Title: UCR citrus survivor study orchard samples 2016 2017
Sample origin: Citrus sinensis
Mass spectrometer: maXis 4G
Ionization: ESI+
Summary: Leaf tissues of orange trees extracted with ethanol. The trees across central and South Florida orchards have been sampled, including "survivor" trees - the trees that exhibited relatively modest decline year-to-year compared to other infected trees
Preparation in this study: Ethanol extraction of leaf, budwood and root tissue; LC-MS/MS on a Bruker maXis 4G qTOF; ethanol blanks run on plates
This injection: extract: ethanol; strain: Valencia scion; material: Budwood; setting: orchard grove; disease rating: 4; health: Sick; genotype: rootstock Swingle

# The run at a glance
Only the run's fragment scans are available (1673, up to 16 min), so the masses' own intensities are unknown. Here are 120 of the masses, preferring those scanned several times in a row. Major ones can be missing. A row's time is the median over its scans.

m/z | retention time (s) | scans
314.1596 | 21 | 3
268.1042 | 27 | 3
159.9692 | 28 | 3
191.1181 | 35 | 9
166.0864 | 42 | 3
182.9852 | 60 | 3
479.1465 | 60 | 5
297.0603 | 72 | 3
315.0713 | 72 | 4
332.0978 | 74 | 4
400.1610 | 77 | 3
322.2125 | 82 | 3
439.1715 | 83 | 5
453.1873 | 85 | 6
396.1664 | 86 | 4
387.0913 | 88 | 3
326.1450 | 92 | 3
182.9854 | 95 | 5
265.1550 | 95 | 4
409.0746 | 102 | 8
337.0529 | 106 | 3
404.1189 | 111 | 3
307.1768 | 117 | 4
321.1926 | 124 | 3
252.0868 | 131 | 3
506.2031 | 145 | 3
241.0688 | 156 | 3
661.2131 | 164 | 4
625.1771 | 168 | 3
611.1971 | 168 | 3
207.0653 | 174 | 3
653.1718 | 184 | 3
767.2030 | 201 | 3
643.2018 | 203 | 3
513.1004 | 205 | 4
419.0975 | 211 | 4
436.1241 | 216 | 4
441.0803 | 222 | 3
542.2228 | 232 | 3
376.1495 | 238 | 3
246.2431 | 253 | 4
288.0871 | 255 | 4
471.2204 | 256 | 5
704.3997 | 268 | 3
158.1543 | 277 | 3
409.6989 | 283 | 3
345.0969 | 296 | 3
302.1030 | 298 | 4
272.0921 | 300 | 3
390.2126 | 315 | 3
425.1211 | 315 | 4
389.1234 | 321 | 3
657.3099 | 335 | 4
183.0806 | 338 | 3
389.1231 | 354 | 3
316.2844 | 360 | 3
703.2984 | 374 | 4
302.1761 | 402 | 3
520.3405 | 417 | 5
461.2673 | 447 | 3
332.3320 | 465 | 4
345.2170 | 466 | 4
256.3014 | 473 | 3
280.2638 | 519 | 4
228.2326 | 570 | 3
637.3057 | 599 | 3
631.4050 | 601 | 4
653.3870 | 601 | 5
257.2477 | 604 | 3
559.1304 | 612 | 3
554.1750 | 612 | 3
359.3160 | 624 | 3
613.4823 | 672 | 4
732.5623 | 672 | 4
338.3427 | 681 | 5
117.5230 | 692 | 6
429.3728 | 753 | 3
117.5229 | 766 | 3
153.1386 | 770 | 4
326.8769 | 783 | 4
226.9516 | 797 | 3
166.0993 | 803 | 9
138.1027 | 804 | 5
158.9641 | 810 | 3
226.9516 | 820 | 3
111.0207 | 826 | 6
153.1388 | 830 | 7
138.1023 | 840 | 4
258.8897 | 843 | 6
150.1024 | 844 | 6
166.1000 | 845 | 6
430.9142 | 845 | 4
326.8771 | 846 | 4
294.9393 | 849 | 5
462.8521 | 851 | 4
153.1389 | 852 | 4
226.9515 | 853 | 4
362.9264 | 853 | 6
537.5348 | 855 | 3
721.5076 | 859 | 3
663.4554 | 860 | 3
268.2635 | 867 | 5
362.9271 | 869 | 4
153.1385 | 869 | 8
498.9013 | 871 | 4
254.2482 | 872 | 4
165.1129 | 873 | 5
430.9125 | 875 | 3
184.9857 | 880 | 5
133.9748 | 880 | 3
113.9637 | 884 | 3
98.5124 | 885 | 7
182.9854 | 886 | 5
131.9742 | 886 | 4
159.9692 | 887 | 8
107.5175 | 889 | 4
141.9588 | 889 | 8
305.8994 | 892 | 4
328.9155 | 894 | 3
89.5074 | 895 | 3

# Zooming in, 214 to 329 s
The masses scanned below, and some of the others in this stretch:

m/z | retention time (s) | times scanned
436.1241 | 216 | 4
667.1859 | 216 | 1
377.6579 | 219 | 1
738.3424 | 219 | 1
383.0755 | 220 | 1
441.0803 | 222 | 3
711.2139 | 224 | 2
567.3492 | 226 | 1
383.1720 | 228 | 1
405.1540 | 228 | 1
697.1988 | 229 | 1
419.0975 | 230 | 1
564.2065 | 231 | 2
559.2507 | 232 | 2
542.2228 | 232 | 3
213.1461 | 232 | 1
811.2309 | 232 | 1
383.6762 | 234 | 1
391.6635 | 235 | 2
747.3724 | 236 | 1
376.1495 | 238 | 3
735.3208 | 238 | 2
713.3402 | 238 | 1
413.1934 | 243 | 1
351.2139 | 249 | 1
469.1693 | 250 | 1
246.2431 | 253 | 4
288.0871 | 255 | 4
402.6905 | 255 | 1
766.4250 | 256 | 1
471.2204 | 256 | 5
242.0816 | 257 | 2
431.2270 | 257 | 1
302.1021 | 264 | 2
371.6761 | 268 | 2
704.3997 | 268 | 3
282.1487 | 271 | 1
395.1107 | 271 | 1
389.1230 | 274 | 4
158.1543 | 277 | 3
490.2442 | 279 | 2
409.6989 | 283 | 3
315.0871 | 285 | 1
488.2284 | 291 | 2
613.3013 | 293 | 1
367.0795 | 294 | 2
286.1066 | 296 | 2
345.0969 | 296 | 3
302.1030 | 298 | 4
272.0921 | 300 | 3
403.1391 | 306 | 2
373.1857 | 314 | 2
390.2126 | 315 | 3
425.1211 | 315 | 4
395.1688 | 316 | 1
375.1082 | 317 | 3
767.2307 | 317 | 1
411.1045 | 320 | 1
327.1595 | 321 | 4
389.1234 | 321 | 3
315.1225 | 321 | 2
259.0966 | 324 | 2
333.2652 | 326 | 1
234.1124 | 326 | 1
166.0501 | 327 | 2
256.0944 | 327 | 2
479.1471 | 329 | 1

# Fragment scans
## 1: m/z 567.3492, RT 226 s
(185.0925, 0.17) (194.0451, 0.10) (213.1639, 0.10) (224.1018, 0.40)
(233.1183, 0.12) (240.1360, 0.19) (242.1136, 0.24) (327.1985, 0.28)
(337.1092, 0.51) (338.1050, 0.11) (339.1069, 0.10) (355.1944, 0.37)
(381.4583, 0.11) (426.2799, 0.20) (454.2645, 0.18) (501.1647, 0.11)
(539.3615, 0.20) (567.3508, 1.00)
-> Ion formula probably C27H47N6O7+.
Peak assignments: 567.3508 C27H47N6O7+ (precursor); 454.2645 C21H36N5O6+; 339.1069 C12H15N6O6+; 327.1985 C10H27N6O6+; 242.1136 C10H16N3O4+; 233.1183 C14H17O3+; 224.1018 C10H14N3O3+; 213.1639 C16H21+; 185.0925 C8H13N2O3+
Chance of each structure for C27H46N6O7 [M+H]+: Cyclo(glycylleucylvalylleucylprolylseryl), CC(C)CC1N=C(O)C(C(C)C)N=C(O)C(CC(C)C)N=C(O)CN=C(O)C(CO)N=C(O)C2CCCN2C1=O 20%; none of these 80%

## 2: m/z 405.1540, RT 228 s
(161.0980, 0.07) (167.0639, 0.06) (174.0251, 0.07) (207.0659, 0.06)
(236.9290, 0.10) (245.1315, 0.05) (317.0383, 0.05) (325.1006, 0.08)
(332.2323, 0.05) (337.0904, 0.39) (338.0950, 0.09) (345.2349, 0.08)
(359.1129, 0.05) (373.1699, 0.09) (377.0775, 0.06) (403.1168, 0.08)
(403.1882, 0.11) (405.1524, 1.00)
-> Mass differences fit C2H6O to 359.1129, C5H8 to 337.0904.

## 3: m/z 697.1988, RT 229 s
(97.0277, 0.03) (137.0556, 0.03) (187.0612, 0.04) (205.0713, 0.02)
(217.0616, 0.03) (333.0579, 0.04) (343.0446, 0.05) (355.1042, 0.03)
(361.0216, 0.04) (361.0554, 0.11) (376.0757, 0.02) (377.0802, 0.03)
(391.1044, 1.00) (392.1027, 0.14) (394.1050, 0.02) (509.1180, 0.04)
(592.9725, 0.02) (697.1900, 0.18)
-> Ion C31H37O18+, likely [M+H]+ of C31H36O18; structure open.
Peak assignments: 697.1900 C31H37O18+ (precursor); 361.0554 C17H13O9+; 343.0446 C17H11O8+; 333.0579 C16H13O8+
Chance of each structure for C31H36O18 [M+H]+: COc1cc(-c2oc3c(OC)c(O)c(OC)c(OC)c3c(=O)c2OC2OC(COC(=O)CC(C)(O)CC(=O)O)C(O)C(O)C2O)ccc1O 26%; none of these 74%

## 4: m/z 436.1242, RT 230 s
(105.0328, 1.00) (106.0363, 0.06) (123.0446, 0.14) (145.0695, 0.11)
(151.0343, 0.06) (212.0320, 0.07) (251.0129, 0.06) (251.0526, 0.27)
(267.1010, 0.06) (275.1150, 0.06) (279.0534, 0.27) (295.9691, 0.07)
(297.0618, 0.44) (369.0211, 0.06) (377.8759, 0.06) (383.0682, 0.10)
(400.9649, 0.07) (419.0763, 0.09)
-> Ion C20H22NO10+, likely [M+NH4]+ of C20H18O10; structure open. Likely class: Organooxygen compounds. This scan alone may not settle the call.
Peak assignments: 297.0618 C13H13O8+; 267.1010 C17H15O3+; 251.0526 C12H11O6+; 123.0446 C7H7O2+; 105.0328 C7H5O+
Chance of each structure for C20H18O10 [M+NH4]+: O=C(OC(C(=O)O)C(O)C(O)C(OC(=O)c1ccccc1)C(=O)O)c1ccccc1 (in silico) 12%; O=C(OC(C(=O)O)C(O)C(OC(=O)c1ccccc1)C(O)C(=O)O)c1ccccc1 (in silico) 3%; none of these 85%

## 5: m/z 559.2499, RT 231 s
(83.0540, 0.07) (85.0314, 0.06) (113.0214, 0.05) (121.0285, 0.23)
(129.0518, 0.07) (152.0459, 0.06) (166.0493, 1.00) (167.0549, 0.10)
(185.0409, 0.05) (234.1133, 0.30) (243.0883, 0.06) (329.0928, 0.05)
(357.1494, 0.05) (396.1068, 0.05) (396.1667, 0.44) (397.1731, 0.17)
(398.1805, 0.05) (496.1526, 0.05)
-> Ion formula probably C25H39N2O12+. This ion alone may not settle the call.
Peak assignments: 398.1805 C19H28NO8+; 396.1667 C19H26NO8+; 357.1494 C12H25N2O10+; 234.1133 C13H16NO3+; 185.0409 C3H9N2O7+; 166.0493 C8H8NO3+; 121.0285 C7H5O2+

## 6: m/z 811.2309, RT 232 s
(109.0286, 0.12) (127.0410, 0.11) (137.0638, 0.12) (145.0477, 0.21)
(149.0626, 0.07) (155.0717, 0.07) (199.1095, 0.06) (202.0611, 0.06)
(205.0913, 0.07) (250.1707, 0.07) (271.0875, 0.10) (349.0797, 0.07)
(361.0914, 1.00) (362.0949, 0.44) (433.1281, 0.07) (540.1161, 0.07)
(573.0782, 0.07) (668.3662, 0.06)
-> Ion formula probably C36H43O21+. This scan alone may not settle the call.
Peak assignments: 433.1281 C25H21O7+; 361.0914 C18H17O8+; 109.0286 C6H5O2+

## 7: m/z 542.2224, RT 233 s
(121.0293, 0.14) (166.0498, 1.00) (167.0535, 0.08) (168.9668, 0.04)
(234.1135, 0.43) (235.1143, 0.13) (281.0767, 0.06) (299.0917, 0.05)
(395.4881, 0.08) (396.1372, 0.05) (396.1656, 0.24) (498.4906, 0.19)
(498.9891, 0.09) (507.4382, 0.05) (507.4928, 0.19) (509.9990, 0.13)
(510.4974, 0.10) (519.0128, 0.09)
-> Ion C25H36NO12+, likely [M+H]+ of C25H35NO12; structure open. This scan alone may not settle the call.
Peak assignments: 396.1656 C19H26NO8+; 234.1135 C13H16NO3+; 166.0498 C8H8NO3+; 121.0293 C7H5O2+

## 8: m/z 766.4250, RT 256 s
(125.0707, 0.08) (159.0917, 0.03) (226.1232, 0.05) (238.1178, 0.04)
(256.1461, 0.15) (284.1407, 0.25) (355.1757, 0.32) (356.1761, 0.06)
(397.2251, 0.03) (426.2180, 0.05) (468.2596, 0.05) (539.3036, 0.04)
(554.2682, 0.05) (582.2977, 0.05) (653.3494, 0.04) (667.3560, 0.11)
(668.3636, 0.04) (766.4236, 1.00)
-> Ion C38H56N9O8+, likely [M+H]+ of C38H55N9O8; structure open. Likely class: Carboxylic acids and derivatives.
Peak assignments: 766.4236 C38H56N9O8+ (precursor); 667.3560 C33H47N8O7+ (C5H9NO lost); 238.1178 C11H16N3O3+; 226.1232 C15H16NO+; 159.0917 C10H11N2+; 125.0707 C6H9N2O+

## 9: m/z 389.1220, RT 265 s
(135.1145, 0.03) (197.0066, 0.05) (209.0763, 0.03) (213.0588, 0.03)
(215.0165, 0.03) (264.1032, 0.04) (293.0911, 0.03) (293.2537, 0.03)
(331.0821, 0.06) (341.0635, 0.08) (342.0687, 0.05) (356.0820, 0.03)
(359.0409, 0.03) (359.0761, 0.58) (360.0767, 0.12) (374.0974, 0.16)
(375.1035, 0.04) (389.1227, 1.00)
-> Ion C20H21O8+, likely [M+H]+ of C20H20O8; structure open. Likely class: Flavonoids.
Peak assignments: 389.1227 C20H21O8+ (precursor); 359.0761 C18H15O8+ (C2H6 lost); 341.0635 C18H13O7+; 331.0821 C17H15O7+ (C3H6O lost); 215.0165 C8H7O7+; 213.0588 C6H13O8+; 197.0066 C8H5O6+
Chance of each structure for C20H20O8 [M+H]+: 5-Demethylnobiletin, COc1ccc(-c2cc(=O)c3c(O)c(OC)c(OC)c(OC)c3o2)cc1OC 7%; UNII-8YB4C23QVN, COc1ccc(-c2cc(=O)c3c(OC)c(OC)c(O)c(OC)c3o2)cc1OC 6%; 4'-hydroxy-3',5,6,7,8-pentamethoxyflavone, COc1cc(-c2cc(=O)c3c(OC)c(OC)c(OC)c(OC)c3o2)ccc1O 4%; none of these 83%

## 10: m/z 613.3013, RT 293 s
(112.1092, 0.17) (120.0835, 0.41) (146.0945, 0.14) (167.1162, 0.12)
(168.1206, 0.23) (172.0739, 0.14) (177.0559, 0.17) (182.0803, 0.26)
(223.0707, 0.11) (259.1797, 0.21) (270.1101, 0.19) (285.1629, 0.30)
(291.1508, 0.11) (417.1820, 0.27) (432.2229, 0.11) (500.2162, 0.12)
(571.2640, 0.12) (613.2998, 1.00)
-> Ion C35H41N4O6+, likely [M+H]+ of C35H40N4O6; structure open. This scan alone may not settle the call.
Peak assignments: 613.2998 C35H41N4O6+ (precursor); 500.2162 C29H30N3O5+; 291.1508 C19H19N2O+; 285.1629 C22H21+; 259.1797 C16H23N2O+; 223.0707 C10H11N2O4+; 182.0803 C9H12NO3+; 177.0559 C10H9O3+; 167.1162 C9H15N2O+

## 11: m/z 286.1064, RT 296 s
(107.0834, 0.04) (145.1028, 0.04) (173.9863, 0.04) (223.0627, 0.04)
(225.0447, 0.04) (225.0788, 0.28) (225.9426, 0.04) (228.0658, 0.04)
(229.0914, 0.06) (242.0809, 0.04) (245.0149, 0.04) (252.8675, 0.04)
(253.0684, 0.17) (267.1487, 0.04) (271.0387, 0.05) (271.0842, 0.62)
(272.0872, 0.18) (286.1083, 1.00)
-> Ion C16H16NO4+, likely [M+H]+ of C16H15NO4; structure open.
Peak assignments: 286.1083 C16H16NO4+ (precursor); 242.0809 C14H12NO3+ (C2H4O lost); 228.0658 C13H10NO3+ (C3H6O lost)
Chance of each structure for C16H15NO4 [M+H]+: 2-hydroxy-1,3-dimethoxy-10-methylacridin-9-one, COc1cc2c(c(OC)c1O)c(=O)c1ccccc1n2C 7%; Arborinine, COc1cc2c(c(O)c1OC)c(=O)c1ccccc1n2C 4%; none of these 89%

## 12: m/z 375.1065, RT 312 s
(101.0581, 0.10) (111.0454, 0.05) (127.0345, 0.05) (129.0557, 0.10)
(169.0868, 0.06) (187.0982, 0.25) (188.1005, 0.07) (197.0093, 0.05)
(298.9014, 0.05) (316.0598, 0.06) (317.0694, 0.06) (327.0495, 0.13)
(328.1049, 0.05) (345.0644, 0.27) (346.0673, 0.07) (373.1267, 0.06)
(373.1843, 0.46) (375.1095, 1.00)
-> Ion C19H19O8+, likely [M+H]+ of C19H18O8; structure open.

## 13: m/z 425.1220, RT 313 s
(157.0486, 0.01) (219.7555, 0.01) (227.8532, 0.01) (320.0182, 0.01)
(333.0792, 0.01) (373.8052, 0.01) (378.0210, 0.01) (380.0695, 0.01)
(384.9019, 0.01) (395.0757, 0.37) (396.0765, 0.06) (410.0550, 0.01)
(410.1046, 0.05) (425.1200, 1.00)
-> Ion C21H22NaO8+, likely [M+Na]+ of C21H22O8; structure open. This scan alone may not settle the call.
Peak assignments: 425.1200 C21H22NaO8+ (precursor); 395.0757 C19H16NaO8+ (C2H6 lost)

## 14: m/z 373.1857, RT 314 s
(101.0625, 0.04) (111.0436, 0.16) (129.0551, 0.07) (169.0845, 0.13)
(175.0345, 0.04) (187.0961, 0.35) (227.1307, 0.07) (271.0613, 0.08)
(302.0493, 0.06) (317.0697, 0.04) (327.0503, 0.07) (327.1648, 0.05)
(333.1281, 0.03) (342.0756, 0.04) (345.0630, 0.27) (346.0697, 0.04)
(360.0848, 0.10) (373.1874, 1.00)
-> Ion formula C18H29O8+; adduct and structure open. This scan alone may not settle the call.

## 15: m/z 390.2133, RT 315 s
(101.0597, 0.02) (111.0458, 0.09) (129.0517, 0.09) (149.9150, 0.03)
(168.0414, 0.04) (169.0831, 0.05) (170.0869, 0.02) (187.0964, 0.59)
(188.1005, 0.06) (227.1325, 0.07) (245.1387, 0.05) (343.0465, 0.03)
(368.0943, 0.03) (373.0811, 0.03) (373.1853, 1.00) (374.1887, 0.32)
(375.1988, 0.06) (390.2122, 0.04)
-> Ion formula C18H32NO8+; adduct and structure open. This scan alone may not settle the call.
Peak assignments: 390.2122 C18H32NO8+ (precursor); 373.1853 C18H29O8+ (NH3 lost); 245.1387 C12H21O5+; 187.0964 C9H15O4+

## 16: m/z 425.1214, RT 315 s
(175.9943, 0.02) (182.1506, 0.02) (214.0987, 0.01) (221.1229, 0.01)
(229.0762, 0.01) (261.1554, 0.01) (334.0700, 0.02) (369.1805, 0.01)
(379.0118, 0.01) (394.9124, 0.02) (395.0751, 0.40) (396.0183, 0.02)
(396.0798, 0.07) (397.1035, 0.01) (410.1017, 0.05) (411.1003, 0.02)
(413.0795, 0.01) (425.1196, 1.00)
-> Ion C21H22NaO8+, likely [M+Na]+ of C21H22O8; structure open. This scan alone may not settle the call.
Peak assignments: 425.1196 C21H22NaO8+ (precursor); 395.0751 C19H16NaO8+ (C2H6 lost)

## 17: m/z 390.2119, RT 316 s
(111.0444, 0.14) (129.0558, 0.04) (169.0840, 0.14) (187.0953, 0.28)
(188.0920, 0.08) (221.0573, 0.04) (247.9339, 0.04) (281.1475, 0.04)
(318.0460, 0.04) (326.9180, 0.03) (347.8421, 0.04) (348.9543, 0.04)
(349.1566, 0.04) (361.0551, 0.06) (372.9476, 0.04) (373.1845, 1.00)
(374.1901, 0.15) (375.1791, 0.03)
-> Ion C18H32NO8+, likely [M+NH4]+ of C18H28O8; structure open.
Peak assignments: 373.1845 C18H29O8+ (NH3 lost); 188.0920 C8H14NO4+; 187.0953 C9H15O4+; 111.0444 C6H7O2+
Chance of each structure for C18H28O8 [M+NH4]+: O=C1CCCCC(=O)OCCCOC(=O)CCCCC(=O)OCCCO1 (in silico) 9%; CC1COC(=O)CCCCC(=O)OC(C)COC(=O)CCCCC(=O)O1 (in silico) 5%; CC1COC(=O)CCCCC(=O)OCC(C)OC(=O)CCCCC(=O)O1 (in silico) 3%; none of these 83%

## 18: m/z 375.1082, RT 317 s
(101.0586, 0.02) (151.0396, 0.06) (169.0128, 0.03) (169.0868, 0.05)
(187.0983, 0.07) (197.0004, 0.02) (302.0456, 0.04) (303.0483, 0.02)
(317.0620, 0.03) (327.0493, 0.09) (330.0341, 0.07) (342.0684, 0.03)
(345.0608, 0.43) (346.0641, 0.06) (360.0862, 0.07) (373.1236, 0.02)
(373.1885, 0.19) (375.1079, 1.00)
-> [M+H]+ of C19H18O8; a weak lead is Gardenin D, COc1ccc(-c2cc(=O)c3c(O)c(OC)c(OC)c(OC)c3o2)cc1O or something close to it. Likely class: Flavonoids.
Peak assignments: 375.1079 C19H19O8+ (precursor); 345.0608 C17H13O8+ (C2H6 lost); 327.0493 C17H11O7+; 169.0868 C9H13O3+; 169.0128 C7H5O5+; 151.0396 C8H7O3+; 101.0586 C5H9O2+

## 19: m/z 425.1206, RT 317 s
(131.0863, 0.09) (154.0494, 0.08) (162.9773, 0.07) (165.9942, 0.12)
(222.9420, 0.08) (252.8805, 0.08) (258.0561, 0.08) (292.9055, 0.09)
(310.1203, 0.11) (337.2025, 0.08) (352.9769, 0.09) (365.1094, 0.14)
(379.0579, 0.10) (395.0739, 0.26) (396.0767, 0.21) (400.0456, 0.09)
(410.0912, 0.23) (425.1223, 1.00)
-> Ion C21H22NaO8+, likely [M+Na]+ of C21H22O8; structure open.

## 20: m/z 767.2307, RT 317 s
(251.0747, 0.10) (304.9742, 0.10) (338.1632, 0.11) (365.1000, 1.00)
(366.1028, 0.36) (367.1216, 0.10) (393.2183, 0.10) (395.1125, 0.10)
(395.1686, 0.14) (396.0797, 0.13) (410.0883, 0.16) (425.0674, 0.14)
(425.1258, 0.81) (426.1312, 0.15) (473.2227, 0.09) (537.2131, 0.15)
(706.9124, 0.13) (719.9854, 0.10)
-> Ion formula probably C40H40NaO14+.
Peak assignments: 304.9742 C7H6NaO12+

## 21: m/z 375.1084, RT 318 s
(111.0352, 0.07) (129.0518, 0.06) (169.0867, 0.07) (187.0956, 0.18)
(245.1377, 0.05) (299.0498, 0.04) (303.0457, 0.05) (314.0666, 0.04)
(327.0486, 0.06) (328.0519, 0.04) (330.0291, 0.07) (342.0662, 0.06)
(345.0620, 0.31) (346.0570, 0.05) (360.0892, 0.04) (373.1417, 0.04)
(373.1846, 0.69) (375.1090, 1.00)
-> Ion formula C19H19O8+; adduct and structure open. This scan alone may not settle the call.

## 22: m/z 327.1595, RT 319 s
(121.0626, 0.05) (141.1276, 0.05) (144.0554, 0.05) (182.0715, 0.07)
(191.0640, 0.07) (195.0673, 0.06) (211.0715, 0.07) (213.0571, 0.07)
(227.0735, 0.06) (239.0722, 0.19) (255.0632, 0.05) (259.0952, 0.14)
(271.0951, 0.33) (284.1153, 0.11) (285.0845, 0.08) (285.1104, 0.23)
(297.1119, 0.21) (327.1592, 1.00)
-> Ion formula probably C20H23O4+.

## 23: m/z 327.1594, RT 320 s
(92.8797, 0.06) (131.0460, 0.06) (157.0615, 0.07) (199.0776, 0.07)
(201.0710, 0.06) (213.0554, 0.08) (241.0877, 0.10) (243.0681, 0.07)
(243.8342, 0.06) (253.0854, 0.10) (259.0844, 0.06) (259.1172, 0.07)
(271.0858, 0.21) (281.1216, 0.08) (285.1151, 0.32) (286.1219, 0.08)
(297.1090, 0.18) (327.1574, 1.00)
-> Ion formula probably C20H23O4+.

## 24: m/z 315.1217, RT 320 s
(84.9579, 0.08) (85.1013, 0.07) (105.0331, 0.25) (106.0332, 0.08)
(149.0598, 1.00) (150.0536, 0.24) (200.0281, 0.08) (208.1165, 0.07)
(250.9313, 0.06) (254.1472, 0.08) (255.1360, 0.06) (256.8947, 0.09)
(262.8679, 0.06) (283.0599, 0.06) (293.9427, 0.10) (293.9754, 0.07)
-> Tentatively Diethylene glycol dibenzoate, O=C(OCCOCCOC(=O)c1ccccc1)c1ccccc1 (C18H18O5, [M+H]+). This scan alone may not settle the call.
Peak assignments: 149.0598 C9H9O2+; 105.0331 C7H5O+; 85.1013 C6H13+
Chance of each structure for C18H18O5 [M+H]+: Diethylene glycol dibenzoate, O=C(OCCOCCOC(=O)c1ccccc1)c1ccccc1 53%; none of these 47%

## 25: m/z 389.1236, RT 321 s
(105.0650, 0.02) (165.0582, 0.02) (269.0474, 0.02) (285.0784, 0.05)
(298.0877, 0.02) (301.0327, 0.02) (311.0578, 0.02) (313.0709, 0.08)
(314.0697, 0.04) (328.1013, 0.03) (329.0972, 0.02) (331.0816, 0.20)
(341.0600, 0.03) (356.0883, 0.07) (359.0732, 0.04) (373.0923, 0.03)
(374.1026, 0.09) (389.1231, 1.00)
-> [M+H]+ of C20H20O8; a weak lead is Artemetin, COc1ccc(-c2oc3cc(OC)c(OC)c(O)c3c(=O)c2OC)cc1OC or something close to it. Likely class: Flavonoids. This scan alone may not settle the call.
Peak assignments: 389.1231 C20H21O8+ (precursor); 373.0923 C19H17O8+ (CH4 lost); 359.0732 C18H15O8+ (C2H6 lost); 331.0816 C17H15O7+ (C3H6O lost); 313.0709 C17H13O6+ (C3H8O2 lost); 301.0327 C15H9O7+ (C5H12O lost)

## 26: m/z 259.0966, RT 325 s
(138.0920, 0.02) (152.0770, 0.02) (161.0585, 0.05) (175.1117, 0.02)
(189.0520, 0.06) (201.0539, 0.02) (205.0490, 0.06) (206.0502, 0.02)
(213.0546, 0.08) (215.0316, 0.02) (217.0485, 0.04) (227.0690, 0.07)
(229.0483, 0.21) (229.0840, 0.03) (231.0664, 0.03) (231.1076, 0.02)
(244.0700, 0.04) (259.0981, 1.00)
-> Ion C15H15O4+, likely [M+H]+ of C15H14O4; structure open.
Peak assignments: 259.0981 C15H15O4+ (precursor); 231.0664 C13H11O4+ (C2H4 lost); 229.0840 C14H13O3+ (CH2O lost); 229.0483 C13H9O4+ (C2H6 lost); 227.0690 C14H11O3+ (CH4O lost); 217.0485 C12H9O4+ (C3H6 lost); 213.0546 C13H9O3+ (C2H6O lost); 205.0490 C11H9O4+ (C4H6 lost); 201.0539 C12H9O3+ (C3H6O lost); 175.1117 C12H15O+ (C3O3 lost); 161.0585 C10H9O2+ (C5H6O2 lost)
Chance of each structure for C15H14O4 [M+H]+: Xanthoxyletin, COc1c2c(cc3oc(=O)ccc13)OC(C)(C)C=C2 24%; 5-Methoxyseselin, COc1cc2c(c3oc(=O)ccc13)C=CC(C)(C)O2 7%; none of these 69%

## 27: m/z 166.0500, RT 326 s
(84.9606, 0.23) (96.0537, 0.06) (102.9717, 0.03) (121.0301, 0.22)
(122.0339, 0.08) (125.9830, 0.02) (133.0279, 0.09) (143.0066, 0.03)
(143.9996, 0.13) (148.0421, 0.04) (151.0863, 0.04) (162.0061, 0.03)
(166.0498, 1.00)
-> Ion formula probably C8H8NO3+.

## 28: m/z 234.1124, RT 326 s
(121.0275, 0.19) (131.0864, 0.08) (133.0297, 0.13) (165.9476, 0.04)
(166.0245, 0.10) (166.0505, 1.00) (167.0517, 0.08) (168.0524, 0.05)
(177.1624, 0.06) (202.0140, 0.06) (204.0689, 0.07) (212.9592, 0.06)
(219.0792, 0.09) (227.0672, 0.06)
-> Ion formula probably C13H16NO3+. This scan alone may not settle the call.
Peak assignments: 166.0505 C8H8NO3+ (C5H8 lost); 131.0864 C10H11+; 121.0275 C7H5O2+
Chance of each structure for C13H15NO3 [M+H]+: 2-hydroxyimino-1-[4-(3-methylbut-2-enoxy)phenyl]ethanone, CC(C)=CCOc1ccc(C(=O)C=NO)cc1 15%; none of these 85%

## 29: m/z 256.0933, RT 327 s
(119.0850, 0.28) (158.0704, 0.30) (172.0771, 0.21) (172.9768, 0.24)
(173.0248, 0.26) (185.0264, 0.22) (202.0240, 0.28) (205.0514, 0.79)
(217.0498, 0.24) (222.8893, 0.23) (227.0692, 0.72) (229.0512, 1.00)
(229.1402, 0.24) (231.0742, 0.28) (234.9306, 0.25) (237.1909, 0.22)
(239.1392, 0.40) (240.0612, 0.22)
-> Ion formula C13H15NNaO3+; adduct and structure open. This ion alone may not settle the call. Much of the strong signal is not assigned to this ion.

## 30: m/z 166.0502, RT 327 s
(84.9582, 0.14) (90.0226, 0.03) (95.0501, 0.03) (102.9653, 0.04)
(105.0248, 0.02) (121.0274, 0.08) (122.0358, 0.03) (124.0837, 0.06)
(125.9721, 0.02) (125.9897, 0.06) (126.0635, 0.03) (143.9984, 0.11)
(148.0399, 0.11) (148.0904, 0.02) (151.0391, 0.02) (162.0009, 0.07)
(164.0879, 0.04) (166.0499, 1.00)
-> Ion C8H8NO3+, likely [M+H]+ of C8H7NO3; structure open.

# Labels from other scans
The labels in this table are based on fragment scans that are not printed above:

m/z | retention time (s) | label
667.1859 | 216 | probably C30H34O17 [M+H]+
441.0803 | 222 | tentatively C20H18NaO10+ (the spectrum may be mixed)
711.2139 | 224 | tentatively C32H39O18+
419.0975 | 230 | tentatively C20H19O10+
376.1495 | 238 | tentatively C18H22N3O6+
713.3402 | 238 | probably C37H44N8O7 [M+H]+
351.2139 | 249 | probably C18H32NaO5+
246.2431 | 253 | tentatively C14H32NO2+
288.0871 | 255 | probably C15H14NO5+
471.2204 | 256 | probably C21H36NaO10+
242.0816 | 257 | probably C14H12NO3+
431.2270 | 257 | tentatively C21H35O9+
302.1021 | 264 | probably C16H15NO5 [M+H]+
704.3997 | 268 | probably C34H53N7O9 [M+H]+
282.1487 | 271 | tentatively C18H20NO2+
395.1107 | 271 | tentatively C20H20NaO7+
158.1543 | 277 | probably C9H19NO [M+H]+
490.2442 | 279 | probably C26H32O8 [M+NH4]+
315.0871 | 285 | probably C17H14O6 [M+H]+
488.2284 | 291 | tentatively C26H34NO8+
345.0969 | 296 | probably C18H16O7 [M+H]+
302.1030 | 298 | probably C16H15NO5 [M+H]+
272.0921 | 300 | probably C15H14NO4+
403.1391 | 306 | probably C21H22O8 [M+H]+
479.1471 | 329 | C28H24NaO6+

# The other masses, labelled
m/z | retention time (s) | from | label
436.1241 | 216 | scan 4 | probably C20H18O10 [M+NH4]+
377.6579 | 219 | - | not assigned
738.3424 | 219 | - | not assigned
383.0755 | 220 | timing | probably [M+H-2H2O]+ of the molecule that gives 436.1241 (C20H18O10)
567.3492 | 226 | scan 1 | tentatively C27H47N6O7+
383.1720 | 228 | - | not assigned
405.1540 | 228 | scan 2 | not assigned
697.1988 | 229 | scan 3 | probably C31H36O18 [M+H]+
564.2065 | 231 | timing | probably [M+Na]+ of the molecule that gives 542.2228 (C25H35NO12)
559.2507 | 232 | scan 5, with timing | probably [M+NH4]+ of the molecule that gives 542.2228 (C25H35NO12)
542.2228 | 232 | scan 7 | probably C25H35NO12 [M+H]+
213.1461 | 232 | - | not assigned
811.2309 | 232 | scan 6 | tentatively C36H43O21+
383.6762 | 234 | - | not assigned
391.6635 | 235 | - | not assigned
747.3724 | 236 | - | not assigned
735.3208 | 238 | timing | probably [M+Na]+ of the molecule that gives 713.3402 (C37H44N8O7)
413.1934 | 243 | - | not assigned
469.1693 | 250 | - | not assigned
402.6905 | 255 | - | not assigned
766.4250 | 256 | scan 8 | probably C38H55N9O8 [M+H]+
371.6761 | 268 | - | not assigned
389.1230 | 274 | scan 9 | probably C20H20O8 [M+H]+
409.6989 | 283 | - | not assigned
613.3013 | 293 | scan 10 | probably C35H40N4O6 [M+H]+
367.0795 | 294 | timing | probably [M+Na]+ of the molecule that gives 345.0969 (C18H16O7)
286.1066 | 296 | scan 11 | probably C16H15NO4 [M+H]+
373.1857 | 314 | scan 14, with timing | probably [M+H]+ of the molecule that gives 390.2126 (C18H28O8)
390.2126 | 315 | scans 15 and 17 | probably C18H28O8 [M+NH4]+
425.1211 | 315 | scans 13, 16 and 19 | probably C21H22O8 [M+Na]+
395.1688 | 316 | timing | probably [M+Na]+ of the molecule that gives 390.2126 (C18H28O8)
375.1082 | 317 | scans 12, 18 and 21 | tentatively Gardenin D or an isomer, C19H18O8 [M+H]+
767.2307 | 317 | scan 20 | tentatively C40H40NaO14+
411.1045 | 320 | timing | probably [M+Na]+ of the molecule that gives 389.1234 (tentatively Artemetin or an isomer)
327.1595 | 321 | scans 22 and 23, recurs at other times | tentatively C20H23O4+ (perhaps background, or a peak's tail)
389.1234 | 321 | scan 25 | tentatively Artemetin or an isomer, C20H20O8 [M+H]+
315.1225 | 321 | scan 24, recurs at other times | tentatively Diethylene glycol dibenzoate, C18H18O5 [M+H]+, usually a lab contaminant (perhaps background, or a peak's tail)
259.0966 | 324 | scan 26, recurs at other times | probably C15H14O4 [M+H]+ (perhaps background, or a peak's tail)
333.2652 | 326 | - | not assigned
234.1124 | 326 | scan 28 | tentatively C13H16NO3+
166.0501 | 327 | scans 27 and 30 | probably C8H7NO3 [M+H]+
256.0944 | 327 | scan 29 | probably C13H15NNaO3+ (the spectrum may be mixed)

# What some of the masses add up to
- At 216 s, 2 masses probably come from one molecule, C20H18O10: 436.1241 [M+NH4]+ and 383.0755 [M+H-2H2O]+.
- At 232 s, 3 masses probably come from one molecule, C25H35NO12: 542.2228 [M+H]+, 564.2065 [M+Na]+ and 559.2507 [M+NH4]+.
- At 238 s, 2 masses probably come from one molecule, C37H44N8O7: 713.3402 [M+H]+ and 735.3208 [M+Na]+.
- At 296 s, 2 masses probably come from one molecule, C18H16O7: 345.0969 [M+H]+ and 367.0795 [M+Na]+.
- At 315 s, 3 masses probably come from one molecule, C18H28O8: 390.2126 [M+NH4]+, 373.1857 [M+H]+ and 395.1688 [M+Na]+.
- At 321 s, 2 masses probably come from one molecule, tentatively Artemetin or an isomer (C20H20O8): 389.1234 [M+H]+ and 411.1045 [M+Na]+.